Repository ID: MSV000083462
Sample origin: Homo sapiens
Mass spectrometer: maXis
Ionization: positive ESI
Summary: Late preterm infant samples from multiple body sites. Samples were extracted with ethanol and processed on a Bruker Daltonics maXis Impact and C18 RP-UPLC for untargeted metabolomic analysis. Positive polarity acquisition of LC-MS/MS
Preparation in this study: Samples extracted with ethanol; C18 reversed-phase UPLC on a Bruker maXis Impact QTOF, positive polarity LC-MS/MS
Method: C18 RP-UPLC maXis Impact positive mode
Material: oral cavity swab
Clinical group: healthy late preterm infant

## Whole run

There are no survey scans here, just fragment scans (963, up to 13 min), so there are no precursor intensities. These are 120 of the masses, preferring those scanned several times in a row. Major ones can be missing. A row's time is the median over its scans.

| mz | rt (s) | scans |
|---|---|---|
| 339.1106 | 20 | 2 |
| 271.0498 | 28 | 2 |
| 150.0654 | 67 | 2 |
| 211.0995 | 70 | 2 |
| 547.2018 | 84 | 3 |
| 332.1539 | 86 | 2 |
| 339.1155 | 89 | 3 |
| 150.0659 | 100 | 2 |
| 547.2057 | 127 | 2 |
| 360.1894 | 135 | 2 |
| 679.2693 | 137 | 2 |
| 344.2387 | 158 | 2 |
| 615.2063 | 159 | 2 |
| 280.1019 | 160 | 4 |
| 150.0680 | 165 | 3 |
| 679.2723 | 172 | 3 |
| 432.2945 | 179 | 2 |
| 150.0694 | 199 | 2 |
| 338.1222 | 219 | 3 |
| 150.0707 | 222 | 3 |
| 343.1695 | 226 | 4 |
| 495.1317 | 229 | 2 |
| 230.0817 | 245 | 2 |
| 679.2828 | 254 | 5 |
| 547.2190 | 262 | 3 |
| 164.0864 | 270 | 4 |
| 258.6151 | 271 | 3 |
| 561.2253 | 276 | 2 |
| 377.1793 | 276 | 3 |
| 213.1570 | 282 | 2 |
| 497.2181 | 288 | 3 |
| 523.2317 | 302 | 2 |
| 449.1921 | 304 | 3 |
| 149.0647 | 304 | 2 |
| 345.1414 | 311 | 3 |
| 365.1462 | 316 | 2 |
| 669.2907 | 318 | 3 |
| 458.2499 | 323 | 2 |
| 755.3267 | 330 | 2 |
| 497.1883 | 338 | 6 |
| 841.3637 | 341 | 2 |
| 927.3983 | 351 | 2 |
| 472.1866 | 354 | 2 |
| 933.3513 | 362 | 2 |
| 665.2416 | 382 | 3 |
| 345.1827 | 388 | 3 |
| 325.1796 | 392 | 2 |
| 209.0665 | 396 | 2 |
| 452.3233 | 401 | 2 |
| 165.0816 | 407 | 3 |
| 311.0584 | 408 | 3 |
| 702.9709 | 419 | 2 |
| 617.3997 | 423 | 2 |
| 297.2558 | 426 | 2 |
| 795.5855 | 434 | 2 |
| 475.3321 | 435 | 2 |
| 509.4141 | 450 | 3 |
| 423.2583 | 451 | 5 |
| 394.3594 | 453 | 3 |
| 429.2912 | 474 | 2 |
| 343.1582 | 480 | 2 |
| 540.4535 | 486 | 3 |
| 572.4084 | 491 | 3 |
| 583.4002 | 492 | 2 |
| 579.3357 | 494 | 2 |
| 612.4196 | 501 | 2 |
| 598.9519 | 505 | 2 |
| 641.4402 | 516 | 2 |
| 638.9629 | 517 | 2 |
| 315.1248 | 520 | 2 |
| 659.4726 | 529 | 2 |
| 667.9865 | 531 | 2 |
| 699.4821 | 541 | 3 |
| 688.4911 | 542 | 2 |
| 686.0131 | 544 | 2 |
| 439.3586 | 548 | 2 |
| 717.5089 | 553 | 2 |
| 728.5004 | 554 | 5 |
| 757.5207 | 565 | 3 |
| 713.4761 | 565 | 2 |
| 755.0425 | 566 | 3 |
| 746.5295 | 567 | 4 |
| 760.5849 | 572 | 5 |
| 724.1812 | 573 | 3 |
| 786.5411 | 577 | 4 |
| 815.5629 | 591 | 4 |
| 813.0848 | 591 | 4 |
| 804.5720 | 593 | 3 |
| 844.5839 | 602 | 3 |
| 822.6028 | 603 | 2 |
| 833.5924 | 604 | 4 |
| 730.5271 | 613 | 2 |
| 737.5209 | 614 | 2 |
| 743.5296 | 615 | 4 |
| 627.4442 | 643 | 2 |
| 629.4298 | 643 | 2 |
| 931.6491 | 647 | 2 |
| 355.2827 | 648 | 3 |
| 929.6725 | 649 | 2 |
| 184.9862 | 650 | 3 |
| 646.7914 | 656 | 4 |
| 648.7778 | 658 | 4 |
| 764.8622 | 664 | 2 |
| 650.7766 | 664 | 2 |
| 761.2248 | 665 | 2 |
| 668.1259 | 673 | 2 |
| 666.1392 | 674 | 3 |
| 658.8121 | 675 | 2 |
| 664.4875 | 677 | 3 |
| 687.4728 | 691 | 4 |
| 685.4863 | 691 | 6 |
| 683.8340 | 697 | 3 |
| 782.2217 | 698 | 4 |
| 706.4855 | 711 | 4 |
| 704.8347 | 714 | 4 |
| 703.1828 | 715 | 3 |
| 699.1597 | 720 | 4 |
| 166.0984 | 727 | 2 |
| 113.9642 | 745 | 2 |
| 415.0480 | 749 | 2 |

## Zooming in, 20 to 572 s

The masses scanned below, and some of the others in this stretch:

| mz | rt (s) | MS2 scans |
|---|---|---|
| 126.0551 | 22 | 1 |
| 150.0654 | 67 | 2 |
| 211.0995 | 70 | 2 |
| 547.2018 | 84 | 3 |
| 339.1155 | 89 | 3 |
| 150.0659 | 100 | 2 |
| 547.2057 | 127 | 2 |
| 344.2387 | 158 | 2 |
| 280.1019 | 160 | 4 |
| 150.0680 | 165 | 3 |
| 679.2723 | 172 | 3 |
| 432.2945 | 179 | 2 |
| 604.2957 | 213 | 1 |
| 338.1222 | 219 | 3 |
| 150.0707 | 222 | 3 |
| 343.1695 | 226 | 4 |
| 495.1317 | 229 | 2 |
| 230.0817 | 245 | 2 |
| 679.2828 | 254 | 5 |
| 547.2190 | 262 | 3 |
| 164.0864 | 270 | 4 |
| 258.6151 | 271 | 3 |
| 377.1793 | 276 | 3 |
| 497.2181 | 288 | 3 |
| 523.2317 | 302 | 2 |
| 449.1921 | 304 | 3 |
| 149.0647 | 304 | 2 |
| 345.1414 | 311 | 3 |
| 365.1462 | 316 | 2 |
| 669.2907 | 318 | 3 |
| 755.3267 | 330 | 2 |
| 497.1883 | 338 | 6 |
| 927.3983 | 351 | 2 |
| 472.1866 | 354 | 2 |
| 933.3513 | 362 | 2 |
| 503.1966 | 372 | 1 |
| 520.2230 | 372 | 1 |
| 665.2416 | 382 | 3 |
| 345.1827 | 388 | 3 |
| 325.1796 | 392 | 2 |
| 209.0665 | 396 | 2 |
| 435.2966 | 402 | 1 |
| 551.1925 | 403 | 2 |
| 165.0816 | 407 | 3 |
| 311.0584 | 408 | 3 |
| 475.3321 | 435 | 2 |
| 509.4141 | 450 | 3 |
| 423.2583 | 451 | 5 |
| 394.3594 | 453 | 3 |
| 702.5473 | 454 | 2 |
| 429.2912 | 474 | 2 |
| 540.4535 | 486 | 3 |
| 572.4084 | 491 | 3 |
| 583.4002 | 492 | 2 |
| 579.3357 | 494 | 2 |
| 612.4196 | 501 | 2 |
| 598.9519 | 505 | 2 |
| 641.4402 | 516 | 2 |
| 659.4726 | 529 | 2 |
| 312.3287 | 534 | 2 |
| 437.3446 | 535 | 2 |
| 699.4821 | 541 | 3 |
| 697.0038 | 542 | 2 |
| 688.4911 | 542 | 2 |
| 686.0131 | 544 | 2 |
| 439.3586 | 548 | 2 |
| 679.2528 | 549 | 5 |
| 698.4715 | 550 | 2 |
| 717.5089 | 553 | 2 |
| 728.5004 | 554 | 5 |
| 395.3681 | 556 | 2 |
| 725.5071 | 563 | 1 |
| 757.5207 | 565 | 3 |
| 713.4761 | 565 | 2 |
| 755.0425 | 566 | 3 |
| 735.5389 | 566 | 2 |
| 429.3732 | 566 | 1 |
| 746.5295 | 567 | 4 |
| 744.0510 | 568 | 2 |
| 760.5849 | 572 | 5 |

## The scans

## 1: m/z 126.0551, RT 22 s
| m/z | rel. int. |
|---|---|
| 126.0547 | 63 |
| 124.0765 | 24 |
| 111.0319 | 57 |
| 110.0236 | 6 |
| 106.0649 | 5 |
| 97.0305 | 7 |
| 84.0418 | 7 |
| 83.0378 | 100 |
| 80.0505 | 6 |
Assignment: C6H8NO2+; most likely C6H7NO2 as [M+H]+. No structure assigned. Estimated probability 0.96.
Peaks:
- 80.0505 C5H6N+
- 110.0236 C5H4NO2+
- 126.0547 C6H8NO2+ (precursor)

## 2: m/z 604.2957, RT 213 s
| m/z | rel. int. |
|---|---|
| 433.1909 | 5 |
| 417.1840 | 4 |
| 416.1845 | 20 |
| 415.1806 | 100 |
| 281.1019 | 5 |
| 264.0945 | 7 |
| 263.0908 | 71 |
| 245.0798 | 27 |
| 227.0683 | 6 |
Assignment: Ion formula probably C26H46N5O9S+. Another ion of the same compound would help confirm this. Estimated probability 0.50.

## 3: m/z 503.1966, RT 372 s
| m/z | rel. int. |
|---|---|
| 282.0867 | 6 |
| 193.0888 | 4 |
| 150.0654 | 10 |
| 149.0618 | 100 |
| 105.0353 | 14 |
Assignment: C26H31O10+; most likely C26H30O10 as [M+H]+. No structure assigned. Estimated probability 0.97. Likely class: Benzene and substituted derivatives.
Peaks:
- 105.0353 C7H5O+
- 149.0618 C9H9O2+
Possible structures for C26H30O10 [M+H]+ (probability):
- 0.22 O=C(CCC(=O)OCCOCCOC(=O)c1ccccc1)OCCOCCOC(=O)c1ccccc1 (in silico)
- 0.78 other

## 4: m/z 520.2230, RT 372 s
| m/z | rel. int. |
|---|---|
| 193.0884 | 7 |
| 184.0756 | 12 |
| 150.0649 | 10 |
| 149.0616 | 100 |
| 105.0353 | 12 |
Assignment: Appears at about the same time as scan 3, and together they fit one molecule, C26H30O10, as [M+H]+ there and [M+NH4]+ here. That would make the ion C26H34NO10+.
Peaks:
- 105.0353 C7H5O+
- 149.0616 C9H9O2+
- 184.0756 C12H10NO+
Possible structures for C26H30O10 [M+NH4]+ (probability):
- 0.23 O=C(CCC(=O)OCCOCCOC(=O)c1ccccc1)OCCOCCOC(=O)c1ccccc1 (in silico)
- 0.77 other

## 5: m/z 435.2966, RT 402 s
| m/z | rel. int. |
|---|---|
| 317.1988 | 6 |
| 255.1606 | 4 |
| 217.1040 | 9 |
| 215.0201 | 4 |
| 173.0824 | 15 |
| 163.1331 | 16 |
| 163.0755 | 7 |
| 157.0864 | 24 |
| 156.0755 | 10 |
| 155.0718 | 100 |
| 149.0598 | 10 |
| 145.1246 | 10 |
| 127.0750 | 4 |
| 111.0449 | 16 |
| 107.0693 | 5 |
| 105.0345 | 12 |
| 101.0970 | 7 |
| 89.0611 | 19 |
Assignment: Formula C22H42O8, ion [M+H]+. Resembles Bis[2-(2-butoxyethoxy)ethyl] hexandioate (C(COCCCC)OCCOC(=O)CCCCC(=O)OCCOCCOCCCC) but not peak for peak; possibly an isomer.
Peaks:
- 89.0611 C4H9O2+
- 101.0970 C6H13O+
- 107.0693 C4H11O3+
- 111.0449 C6H7O2+
- 127.0750 C7H11O2+
- 155.0718 C8H11O3+
- 157.0864 C8H13O3+
- 163.1331 C8H19O3+
- 173.0824 C8H13O4+
- 317.1988 C16H29O6+

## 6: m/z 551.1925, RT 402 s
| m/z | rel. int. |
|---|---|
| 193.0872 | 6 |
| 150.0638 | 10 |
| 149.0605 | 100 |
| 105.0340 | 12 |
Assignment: The ion is C30H31O10+. Estimated probability 0.99. Likely class: Benzene and substituted derivatives.
Peaks:
- 105.0340 C7H5O+
- 149.0605 C9H9O2+
- 193.0872 C11H13O3+

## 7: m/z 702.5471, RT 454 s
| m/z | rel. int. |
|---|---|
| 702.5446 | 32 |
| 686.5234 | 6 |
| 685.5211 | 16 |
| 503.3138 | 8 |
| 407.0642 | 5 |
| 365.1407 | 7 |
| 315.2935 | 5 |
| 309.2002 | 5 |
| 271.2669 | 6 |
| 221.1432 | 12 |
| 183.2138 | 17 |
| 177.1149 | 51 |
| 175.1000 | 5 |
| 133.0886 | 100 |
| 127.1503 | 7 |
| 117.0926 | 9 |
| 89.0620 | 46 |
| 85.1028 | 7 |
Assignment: The ion is C35H76NO12+. Estimated probability 0.98. Likely class: Organooxygen compounds.
Peaks:
- 85.1028 C6H13+
- 117.0926 C6H13O2+
- 271.2669 C17H35O2+
- 702.5446 C35H76NO12+ (precursor)

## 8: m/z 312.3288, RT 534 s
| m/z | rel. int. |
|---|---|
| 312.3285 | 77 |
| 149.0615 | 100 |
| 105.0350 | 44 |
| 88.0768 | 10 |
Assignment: The ion is C20H42NO+. A better scan would help confirm this.

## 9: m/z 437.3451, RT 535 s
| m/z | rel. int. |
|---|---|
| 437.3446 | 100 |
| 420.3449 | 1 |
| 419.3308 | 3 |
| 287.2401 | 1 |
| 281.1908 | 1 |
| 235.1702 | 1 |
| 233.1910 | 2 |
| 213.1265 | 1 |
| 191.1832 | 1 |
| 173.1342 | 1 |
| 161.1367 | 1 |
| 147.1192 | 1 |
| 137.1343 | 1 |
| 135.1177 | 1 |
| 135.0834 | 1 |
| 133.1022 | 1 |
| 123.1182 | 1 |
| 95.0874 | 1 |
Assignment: The ion is C30H45O2+. Estimated probability 0.97. Likely class: Prenol lipids. A better scan would help confirm this.
Peaks:
- 95.0874 C7H11+
- 123.1182 C9H15+
- 133.1022 C10H13+
- 135.1177 C10H15+
- 137.1343 C10H17+
- 173.1342 C13H17+
- 213.1265 C15H17O+
- 233.1910 C16H25O+
- 235.1702 C15H23O2+
- 281.1908 C20H25O+
- 287.2401 C20H31O+
- 419.3308 C30H43O+
- 437.3446 C30H45O2+ (precursor)
Possible structures for C30H44O2 [M+H]+ (probability):
- 0.09 CC1CCC2(C)CCC3(C)C(=CC(=O)C4C5(C)C=CC(=O)C(C)(C)C5CCC43C)C2C1C (in silico)
- 0.08 CC1(C)CCC2(C)CCC3(C)C(=CC(=O)C4C5(C)C=CC(=O)C(C)(C)C5CCC43C)C2C1 (in silico)
- 0.83 other

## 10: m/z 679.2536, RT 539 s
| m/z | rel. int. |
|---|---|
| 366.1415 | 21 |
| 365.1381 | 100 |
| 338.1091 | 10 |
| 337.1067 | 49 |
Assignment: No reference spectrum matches. Formula candidates: C40H39O10+ 0.16.

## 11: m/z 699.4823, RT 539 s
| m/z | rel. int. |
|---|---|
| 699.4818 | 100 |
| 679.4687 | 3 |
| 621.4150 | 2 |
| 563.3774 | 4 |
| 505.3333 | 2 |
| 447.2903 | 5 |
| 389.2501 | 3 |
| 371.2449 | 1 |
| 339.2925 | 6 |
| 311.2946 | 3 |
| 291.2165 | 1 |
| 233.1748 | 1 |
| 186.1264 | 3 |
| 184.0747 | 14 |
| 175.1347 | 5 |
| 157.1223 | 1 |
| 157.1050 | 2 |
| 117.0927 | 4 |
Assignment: Ion formula probably C38H69NO8P+. What was isolated is the M+1 isotope of that ion. Estimated probability 0.51.

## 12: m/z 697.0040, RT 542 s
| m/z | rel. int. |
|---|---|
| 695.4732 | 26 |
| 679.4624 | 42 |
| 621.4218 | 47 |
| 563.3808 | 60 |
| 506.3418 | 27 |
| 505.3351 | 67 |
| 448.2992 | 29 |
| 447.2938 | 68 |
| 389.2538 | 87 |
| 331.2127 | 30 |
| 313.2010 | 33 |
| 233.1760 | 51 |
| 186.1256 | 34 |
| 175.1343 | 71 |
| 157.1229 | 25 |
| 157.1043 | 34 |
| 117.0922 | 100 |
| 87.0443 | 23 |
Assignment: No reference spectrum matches. No confident formula. Low-mass fragments fit 87.0443 C4H7O2+.

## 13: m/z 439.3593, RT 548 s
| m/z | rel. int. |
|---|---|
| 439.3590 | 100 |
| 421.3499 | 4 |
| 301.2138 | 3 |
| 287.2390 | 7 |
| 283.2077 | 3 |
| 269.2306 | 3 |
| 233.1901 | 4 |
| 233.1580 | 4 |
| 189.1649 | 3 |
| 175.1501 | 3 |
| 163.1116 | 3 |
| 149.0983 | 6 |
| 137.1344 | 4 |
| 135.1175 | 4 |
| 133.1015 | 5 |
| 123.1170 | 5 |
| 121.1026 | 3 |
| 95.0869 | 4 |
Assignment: C30H47O2+; most likely C30H46O2 as [M+H]+. No structure assigned. Estimated probability 0.96. Likely class: Prenol lipids.
Peaks:
- 95.0869 C7H11+
- 121.1026 C9H13+
- 123.1170 C9H15+
- 133.1015 C10H13+
- 135.1175 C10H15+
- 137.1344 C10H17+
- 163.1116 C11H15O+
- 175.1501 C13H19+
- 189.1649 C14H21+
- 233.1901 C16H25O+
- 283.2077 C20H27O+
- 287.2390 C20H31O+
- 301.2138 C20H29O2+
- 421.3499 C30H45O+
- 439.3590 C30H47O2+ (precursor)
Possible structures for C30H46O2 [M+H]+ (probability):
- 0.06 Olean-12-ene-3,11-dione, CC1(C)CCC2(C)CCC3(C)C(=CC(=O)C4C5(C)CCC(=O)C(C)(C)C5CCC43C)C2C1
- 0.04 CC1(CO)CCC2(C)CCC3(C)C(=CC(=O)C4C5(C)CC=CC(C)(C)C5CCC43C)C2C1
- 0.03 CC1CCC2(C)CCC3(C)C(=CC(=O)C4C5(C)CCC(=O)C(C)(C)C5CCC43C)C2C1C
- 0.87 other

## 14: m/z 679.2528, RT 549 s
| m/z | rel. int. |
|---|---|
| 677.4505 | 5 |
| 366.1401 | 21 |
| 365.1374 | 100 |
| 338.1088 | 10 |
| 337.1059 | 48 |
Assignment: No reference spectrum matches. Formula candidates: C40H39O10+ 0.16; C29H43O18+ 0.09.

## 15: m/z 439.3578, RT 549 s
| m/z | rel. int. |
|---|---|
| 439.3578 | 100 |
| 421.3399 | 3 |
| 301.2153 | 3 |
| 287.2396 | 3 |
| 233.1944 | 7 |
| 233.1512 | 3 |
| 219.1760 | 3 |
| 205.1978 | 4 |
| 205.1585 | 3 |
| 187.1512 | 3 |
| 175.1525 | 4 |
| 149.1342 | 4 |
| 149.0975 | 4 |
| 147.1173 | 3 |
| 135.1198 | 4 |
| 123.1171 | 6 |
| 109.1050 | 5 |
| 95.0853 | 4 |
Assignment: C30H47O2+; most likely C30H46O2 as [M+H]+. No structure assigned. Estimated probability 0.72. Likely class: Prenol lipids.
Peaks:
- 95.0853 C7H11+
- 123.1171 C9H15+
- 147.1173 C11H15+
- 149.0975 C10H13O+
- 149.1342 C11H17+
- 205.1585 C14H21O+
- 205.1978 C15H25+
- 219.1760 C15H23O+
- 287.2396 C20H31O+
- 301.2153 C20H29O2+
- 439.3578 C30H47O2+ (precursor)
Possible structures for C30H46O2 [M+H]+ (probability):
- 0.23 CC1CCC2(C)CCC3(C)C(=CC(=O)C4C5(C)CCC(=O)C(C)(C)C5CCC43C)C2C1C
- 0.22 Olean-12-ene-3,11-dione, CC1(C)CCC2(C)CCC3(C)C(=CC(=O)C4C5(C)CCC(=O)C(C)(C)C5CCC43C)C2C1
- 0.06 CC(C)C1CCC2(C)CCC3(C)C(=CCC4C5(C)CCC(=O)C(C)(C=O)C5CCC43C)C12
- 0.49 other

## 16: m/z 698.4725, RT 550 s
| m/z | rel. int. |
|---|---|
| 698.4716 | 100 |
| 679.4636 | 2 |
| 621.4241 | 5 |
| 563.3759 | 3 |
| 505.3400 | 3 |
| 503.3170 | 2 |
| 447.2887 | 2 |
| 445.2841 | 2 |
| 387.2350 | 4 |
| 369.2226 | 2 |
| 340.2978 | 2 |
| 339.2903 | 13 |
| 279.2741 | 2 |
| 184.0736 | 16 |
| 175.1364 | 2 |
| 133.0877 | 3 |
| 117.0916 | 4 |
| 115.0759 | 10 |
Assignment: Level 3: PC 30:4 | C38H68NO8P | [M+H]+. Only the total of carbons and double bonds is known.
Peaks:
- 115.0759 C6H11O2+
- 117.0916 C6H13O2+
- 184.0736 C5H15NO4P+
- 339.2903 C21H39O3+
- 447.2887 C23H44O6P+
- 503.3170 C26H48O7P+
- 563.3759 C29H56O8P+
- 698.4716 C38H69NO8P+ (precursor)

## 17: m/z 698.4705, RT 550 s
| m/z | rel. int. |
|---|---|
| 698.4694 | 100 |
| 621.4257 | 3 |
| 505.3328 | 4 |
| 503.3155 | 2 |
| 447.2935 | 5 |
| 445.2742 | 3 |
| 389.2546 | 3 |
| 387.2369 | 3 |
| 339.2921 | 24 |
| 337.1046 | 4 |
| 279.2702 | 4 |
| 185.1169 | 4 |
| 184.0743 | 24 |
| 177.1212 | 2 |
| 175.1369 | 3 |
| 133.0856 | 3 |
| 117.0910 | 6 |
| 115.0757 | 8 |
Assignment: A weak lead: PC 30:4, C38H68NO8P, [M+H]+. A better scan would help confirm this. Estimated probability 0.67.
Peaks:
- 115.0757 C6H11O2+
- 117.0910 C6H13O2+
- 185.1169 C10H17O3+
- 279.2702 C19H35O+
- 339.2921 C21H39O3+
- 445.2742 C23H42O6P+
- 503.3155 C26H48O7P+
- 505.3328 C26H50O7P+
- 621.4257 C36H62O6P+
- 698.4694 C38H69NO8P+ (precursor)

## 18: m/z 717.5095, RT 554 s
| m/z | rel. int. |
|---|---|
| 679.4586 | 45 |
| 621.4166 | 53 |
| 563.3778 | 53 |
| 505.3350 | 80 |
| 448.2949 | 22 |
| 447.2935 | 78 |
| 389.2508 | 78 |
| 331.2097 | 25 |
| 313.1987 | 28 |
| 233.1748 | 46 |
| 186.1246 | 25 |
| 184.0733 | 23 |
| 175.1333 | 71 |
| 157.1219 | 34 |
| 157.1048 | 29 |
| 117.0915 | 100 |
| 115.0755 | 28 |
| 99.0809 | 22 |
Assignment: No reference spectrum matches. Formula candidates: C46H69O6+ 0.16.

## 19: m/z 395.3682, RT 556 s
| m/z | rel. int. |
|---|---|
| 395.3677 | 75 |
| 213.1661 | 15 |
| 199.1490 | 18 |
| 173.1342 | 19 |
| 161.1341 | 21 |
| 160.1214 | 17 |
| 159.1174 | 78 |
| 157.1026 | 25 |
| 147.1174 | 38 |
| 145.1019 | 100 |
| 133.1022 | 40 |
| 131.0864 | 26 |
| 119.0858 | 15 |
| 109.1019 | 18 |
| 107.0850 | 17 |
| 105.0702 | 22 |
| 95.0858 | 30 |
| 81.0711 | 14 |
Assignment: Ion formula probably C29H47+. Estimated probability 0.88. Likely class: Steroids and steroid derivatives.
Peaks:
- 81.0711 C6H9+
- 95.0858 C7H11+
- 105.0702 C8H9+
- 107.0850 C8H11+
- 109.1019 C8H13+
- 119.0858 C9H11+
- 131.0864 C10H11+
- 133.1022 C10H13+
- 145.1019 C11H13+
- 147.1174 C11H15+
- 157.1026 C12H13+
- 159.1174 C12H15+
- 161.1341 C12H17+
- 173.1342 C13H17+
- 199.1490 C15H19+
- 213.1661 C16H21+
- 395.3677 C29H47+ (precursor)
Possible structures (probability):
- 0.19 Ikshusterol, CCC(CCC(C)C1CCC2C3C(O)C=C4CC(O)CCC4(C)C3CCC12C)C(C)C as [M+H-2H2O]+
- 0.04 Stigmast-4-ene-3,6-diol, CCC(CCC(C)C1CCC2C3CC(O)C4=CC(O)CCC4(C)C3CCC12C)C(C)C as [M+H-2H2O]+
- 0.04 CCC(CCC(C)C1CCC2C3C=CC4=CC=CCC4(C)C3CCC12C)C(C)C as [M+H]+
- 0.73 other

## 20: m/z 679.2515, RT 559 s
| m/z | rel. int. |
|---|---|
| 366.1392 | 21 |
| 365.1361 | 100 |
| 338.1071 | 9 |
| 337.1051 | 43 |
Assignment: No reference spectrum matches. Formula candidates: C40H39O10+ 0.12.

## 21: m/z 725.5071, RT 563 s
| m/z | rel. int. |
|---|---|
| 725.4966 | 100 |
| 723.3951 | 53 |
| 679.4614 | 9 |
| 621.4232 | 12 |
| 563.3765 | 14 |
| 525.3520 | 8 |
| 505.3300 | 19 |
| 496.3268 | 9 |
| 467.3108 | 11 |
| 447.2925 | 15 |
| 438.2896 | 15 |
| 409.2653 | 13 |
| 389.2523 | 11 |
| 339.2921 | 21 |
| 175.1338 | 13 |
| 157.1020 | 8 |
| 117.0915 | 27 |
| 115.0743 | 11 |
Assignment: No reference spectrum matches. No confident formula. Losses from the precursor: C2H6O to 679.4614.

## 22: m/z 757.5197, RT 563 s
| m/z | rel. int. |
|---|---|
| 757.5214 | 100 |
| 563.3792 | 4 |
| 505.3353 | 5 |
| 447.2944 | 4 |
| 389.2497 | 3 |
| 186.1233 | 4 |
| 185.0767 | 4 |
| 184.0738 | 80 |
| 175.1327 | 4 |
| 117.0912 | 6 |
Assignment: Ion formula probably C42H75N2NaO6P+. Another ion of the same compound would help confirm this. Estimated probability 0.80.
Peaks:
- 117.0912 C6H13O2+
- 175.1327 C9H19O3+
- 757.5214 C42H75N2NaO6P+ (precursor)

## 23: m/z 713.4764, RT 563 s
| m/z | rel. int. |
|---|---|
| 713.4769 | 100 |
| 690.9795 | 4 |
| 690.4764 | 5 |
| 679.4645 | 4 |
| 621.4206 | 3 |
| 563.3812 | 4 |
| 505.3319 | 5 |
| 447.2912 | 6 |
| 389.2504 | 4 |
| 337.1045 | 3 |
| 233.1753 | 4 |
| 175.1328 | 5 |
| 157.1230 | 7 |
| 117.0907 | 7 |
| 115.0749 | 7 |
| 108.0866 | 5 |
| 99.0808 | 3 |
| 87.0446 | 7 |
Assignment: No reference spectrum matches. No confident formula. Low-mass fragments fit 87.0446 C4H7O2+.

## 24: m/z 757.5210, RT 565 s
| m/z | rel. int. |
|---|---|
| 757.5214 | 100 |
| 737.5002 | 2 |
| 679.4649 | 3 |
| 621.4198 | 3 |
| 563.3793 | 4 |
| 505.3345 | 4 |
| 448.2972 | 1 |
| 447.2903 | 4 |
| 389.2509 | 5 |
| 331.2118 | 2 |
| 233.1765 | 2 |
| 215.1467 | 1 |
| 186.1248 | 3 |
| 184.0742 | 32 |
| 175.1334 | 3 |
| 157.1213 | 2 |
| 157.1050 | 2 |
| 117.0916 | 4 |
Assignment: Ion formula probably C42H75N2NaO6P+. Another ion of the same compound would help confirm this. Estimated probability 0.80.
Peaks:
- 117.0916 C6H13O2+
- 157.1213 C9H17O2+
- 175.1334 C9H19O3+
- 186.1248 C11H17NNa+
- 757.5214 C42H75N2NaO6P+ (precursor)

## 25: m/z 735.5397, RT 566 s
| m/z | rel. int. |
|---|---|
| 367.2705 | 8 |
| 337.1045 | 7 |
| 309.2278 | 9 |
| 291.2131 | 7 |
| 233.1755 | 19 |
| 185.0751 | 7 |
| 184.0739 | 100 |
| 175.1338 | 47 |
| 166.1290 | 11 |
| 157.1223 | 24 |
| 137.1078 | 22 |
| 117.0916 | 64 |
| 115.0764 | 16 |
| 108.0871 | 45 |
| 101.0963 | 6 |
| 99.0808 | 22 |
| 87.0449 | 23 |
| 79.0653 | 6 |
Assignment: Ion formula probably C42H76N2O6P+. A better scan would help confirm this. Estimated probability 0.77.
Peaks:
- 87.0449 C4H7O2+
- 99.0808 C6H11O+
- 101.0963 C6H13O+
- 115.0764 C6H11O2+
- 117.0916 C6H13O2+
- 157.1223 C9H17O2+
- 175.1338 C9H19O3+
- 291.2131 C22H27+
- 367.2705 C17H40N2O4P+

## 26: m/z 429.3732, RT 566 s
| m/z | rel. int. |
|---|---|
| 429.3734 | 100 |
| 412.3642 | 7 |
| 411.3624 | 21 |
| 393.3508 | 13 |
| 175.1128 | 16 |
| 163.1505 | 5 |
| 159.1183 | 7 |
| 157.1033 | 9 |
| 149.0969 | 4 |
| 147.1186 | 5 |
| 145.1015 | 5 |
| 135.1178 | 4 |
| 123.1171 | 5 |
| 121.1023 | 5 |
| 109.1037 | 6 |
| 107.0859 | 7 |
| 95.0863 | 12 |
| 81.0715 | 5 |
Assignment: Tentatively CCC(CCC(C)C1CCC2C3C(=O)C=C4CC(O)CCC4(C)C3CCC12C)C(C)C or a related isomer (C29H48O2, [M+H]+). Estimated probability 0.50. Likely class: Steroids and steroid derivatives.
Peaks:
- 81.0715 C6H9+
- 95.0863 C7H11+
- 107.0859 C8H11+
- 121.1023 C9H13+
- 123.1171 C9H15+
- 135.1178 C10H15+
- 145.1015 C11H13+
- 147.1186 C11H15+
- 149.0969 C10H13O+
- 157.1033 C12H13+
- 159.1183 C12H15+
- 175.1128 C12H15O+
- 393.3508 C29H45+
- 411.3624 C29H47O+
- 429.3734 C29H49O2+ (precursor)
Possible structures for C29H48O2 [M+H]+ (probability):
- 0.24 CCC(CCC(C)C1CCC2C3C(=O)C=C4CC(O)CCC4(C)C3CCC12C)C(C)C
- 0.10 6alpha-hydroxystigmast-4-en-3-one, CCC(CCC(C)C1CCC2C3CC(O)C4=CC(=O)CCC4(C)C3CCC12C)C(C)C
- 0.05 CCC(CCC(C)C1CCC2C3C(C=O)=C4CC(O)CCC4(C)C3CCC12C)C(C)C
- 0.61 other

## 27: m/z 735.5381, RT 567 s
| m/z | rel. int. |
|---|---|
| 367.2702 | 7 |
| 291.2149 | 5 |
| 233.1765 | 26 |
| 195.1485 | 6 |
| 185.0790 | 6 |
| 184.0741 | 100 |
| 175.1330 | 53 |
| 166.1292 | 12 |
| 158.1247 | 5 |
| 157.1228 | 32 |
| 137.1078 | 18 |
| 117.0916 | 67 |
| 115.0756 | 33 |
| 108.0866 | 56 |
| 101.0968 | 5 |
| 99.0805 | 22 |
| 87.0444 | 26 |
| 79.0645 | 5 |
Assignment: Ion formula probably C42H76N2O6P+. A better scan would help confirm this. Estimated probability 0.65.
Peaks:
- 87.0444 C4H7O2+
- 99.0805 C6H11O+
- 101.0968 C6H13O+
- 115.0756 C6H11O2+
- 117.0916 C6H13O2+
- 157.1228 C9H17O2+
- 175.1330 C9H19O3+
- 195.1485 C11H19N2O+
- 367.2702 C17H40N2O4P+

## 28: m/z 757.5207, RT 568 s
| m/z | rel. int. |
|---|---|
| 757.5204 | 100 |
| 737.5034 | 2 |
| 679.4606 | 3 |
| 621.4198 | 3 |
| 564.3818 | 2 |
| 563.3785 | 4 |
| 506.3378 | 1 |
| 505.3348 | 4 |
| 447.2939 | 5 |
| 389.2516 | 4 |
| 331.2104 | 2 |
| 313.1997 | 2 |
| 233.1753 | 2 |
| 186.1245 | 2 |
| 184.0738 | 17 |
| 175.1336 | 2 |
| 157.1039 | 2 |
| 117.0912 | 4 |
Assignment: Ion formula probably C42H75N2NaO6P+. Another ion of the same compound would help confirm this. Estimated probability 0.77.
Peaks:
- 117.0912 C6H13O2+
- 175.1336 C9H19O3+
- 186.1245 C11H17NNa+
- 757.5204 C42H75N2NaO6P+ (precursor)

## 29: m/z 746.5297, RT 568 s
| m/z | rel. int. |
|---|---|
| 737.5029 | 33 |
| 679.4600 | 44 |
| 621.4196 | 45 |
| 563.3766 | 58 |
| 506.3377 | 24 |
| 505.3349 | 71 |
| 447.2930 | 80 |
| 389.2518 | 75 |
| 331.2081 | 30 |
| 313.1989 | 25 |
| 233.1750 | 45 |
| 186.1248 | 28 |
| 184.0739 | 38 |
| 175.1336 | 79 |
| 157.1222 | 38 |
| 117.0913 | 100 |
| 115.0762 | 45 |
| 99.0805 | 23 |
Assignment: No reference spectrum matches. Formula candidates: C40H77NO9P+ 0.15.

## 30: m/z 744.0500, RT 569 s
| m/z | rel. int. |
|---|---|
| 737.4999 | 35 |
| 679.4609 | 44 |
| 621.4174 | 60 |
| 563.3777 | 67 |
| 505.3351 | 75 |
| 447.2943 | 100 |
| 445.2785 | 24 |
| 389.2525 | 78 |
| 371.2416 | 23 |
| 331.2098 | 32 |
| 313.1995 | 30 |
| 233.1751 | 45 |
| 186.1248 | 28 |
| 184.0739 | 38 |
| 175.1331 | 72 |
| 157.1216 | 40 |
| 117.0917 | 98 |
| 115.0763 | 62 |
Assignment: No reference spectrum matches. No confident formula.

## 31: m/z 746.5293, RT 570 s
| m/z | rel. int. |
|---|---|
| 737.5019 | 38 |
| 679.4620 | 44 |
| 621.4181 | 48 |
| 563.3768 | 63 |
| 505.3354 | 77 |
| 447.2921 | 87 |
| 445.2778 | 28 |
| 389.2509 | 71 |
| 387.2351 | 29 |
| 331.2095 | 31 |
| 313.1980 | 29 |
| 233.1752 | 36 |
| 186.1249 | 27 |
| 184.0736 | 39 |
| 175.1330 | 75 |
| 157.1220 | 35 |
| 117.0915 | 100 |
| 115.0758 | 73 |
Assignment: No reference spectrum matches. Formula candidates: C40H77NO9P+ 0.17.

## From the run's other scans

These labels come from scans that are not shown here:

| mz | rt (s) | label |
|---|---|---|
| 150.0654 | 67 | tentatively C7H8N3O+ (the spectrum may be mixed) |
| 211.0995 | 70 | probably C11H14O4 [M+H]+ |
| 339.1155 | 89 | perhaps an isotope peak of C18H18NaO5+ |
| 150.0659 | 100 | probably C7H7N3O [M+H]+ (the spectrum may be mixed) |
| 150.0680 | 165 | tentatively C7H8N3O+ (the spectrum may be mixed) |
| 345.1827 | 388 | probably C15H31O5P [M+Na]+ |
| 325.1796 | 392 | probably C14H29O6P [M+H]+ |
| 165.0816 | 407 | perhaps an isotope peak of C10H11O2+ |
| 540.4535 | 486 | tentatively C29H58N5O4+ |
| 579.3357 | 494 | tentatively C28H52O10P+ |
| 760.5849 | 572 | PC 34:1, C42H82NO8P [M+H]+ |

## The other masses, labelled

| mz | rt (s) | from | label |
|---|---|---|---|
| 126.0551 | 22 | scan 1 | probably C6H7NO2 [M+H]+ |
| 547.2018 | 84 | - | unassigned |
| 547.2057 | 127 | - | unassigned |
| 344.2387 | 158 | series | likely an ethoxylated polymer, in a series with steps of C2H4O |
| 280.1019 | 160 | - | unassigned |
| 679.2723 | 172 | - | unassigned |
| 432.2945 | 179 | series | likely an ethoxylated polymer, in a series with steps of C2H4O |
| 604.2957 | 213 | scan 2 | tentatively C26H46N5O9S+ |
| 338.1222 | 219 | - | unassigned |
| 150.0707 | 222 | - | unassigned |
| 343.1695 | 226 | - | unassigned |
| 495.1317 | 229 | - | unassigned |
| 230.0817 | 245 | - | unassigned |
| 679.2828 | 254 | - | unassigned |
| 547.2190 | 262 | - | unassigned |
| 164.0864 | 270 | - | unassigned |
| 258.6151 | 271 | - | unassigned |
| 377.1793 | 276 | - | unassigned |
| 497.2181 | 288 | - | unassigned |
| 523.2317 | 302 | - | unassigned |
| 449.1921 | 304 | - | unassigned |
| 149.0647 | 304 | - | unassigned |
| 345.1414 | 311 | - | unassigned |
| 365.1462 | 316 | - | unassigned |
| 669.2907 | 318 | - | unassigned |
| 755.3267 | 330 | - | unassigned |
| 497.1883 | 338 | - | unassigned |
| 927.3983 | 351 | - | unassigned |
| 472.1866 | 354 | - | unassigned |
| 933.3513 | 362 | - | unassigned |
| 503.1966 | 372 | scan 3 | probably C26H30O10 [M+H]+ |
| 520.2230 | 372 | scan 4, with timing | probably [M+NH4]+ of the molecule that gives 503.1966 (C26H30O10) |
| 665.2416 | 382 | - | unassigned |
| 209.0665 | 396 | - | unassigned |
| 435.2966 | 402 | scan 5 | tentatively Bis[2-(2-butoxyethoxy)ethyl] hexandioate or an isomer, C22H42O8 [M+H]+, usually a lab contaminant |
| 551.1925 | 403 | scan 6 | C30H31O10+ |
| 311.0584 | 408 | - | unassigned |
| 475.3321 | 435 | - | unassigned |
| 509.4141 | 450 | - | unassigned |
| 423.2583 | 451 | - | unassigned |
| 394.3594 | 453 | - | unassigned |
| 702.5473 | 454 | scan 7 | C35H76NO12+ |
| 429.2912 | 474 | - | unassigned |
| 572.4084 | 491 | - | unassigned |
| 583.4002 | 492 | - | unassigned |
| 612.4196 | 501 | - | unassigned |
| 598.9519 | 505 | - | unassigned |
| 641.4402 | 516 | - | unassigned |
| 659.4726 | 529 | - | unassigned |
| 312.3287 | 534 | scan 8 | probably C20H42NO+ |
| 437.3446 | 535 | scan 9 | probably C30H45O2+ |
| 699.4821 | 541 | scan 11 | perhaps an isotope peak of C38H69NO8P+ |
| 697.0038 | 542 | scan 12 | unassigned |
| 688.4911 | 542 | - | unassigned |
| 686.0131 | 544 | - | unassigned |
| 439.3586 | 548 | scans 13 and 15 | probably C30H46O2 [M+H]+ |
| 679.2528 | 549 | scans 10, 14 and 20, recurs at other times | unassigned (perhaps background, or a peak's tail) |
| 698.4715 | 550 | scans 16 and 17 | PC 30:4, C38H68NO8P [M+H]+ |
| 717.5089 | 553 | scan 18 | unassigned |
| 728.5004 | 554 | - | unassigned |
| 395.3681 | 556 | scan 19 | tentatively C29H47+ |
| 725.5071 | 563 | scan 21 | unassigned |
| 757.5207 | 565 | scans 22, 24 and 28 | tentatively C42H75N2NaO6P+ |
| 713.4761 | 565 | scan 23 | unassigned |
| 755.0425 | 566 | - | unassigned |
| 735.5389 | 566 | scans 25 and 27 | tentatively C42H76N2O6P+ |
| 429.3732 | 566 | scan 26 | tentatively CCC(CCC(C)C1CCC2C3C(=O)C=C4CC(O)CCC4(C)C3CCC12C)C(C)C or an isomer, C29H48O2 [M+H]+ |
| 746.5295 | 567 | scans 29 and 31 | unassigned |
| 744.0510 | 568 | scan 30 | unassigned |

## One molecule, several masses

- At 372 s, 2 masses probably come from one molecule, C26H30O10: 503.1966 [M+H]+ and 520.2230 [M+NH4]+.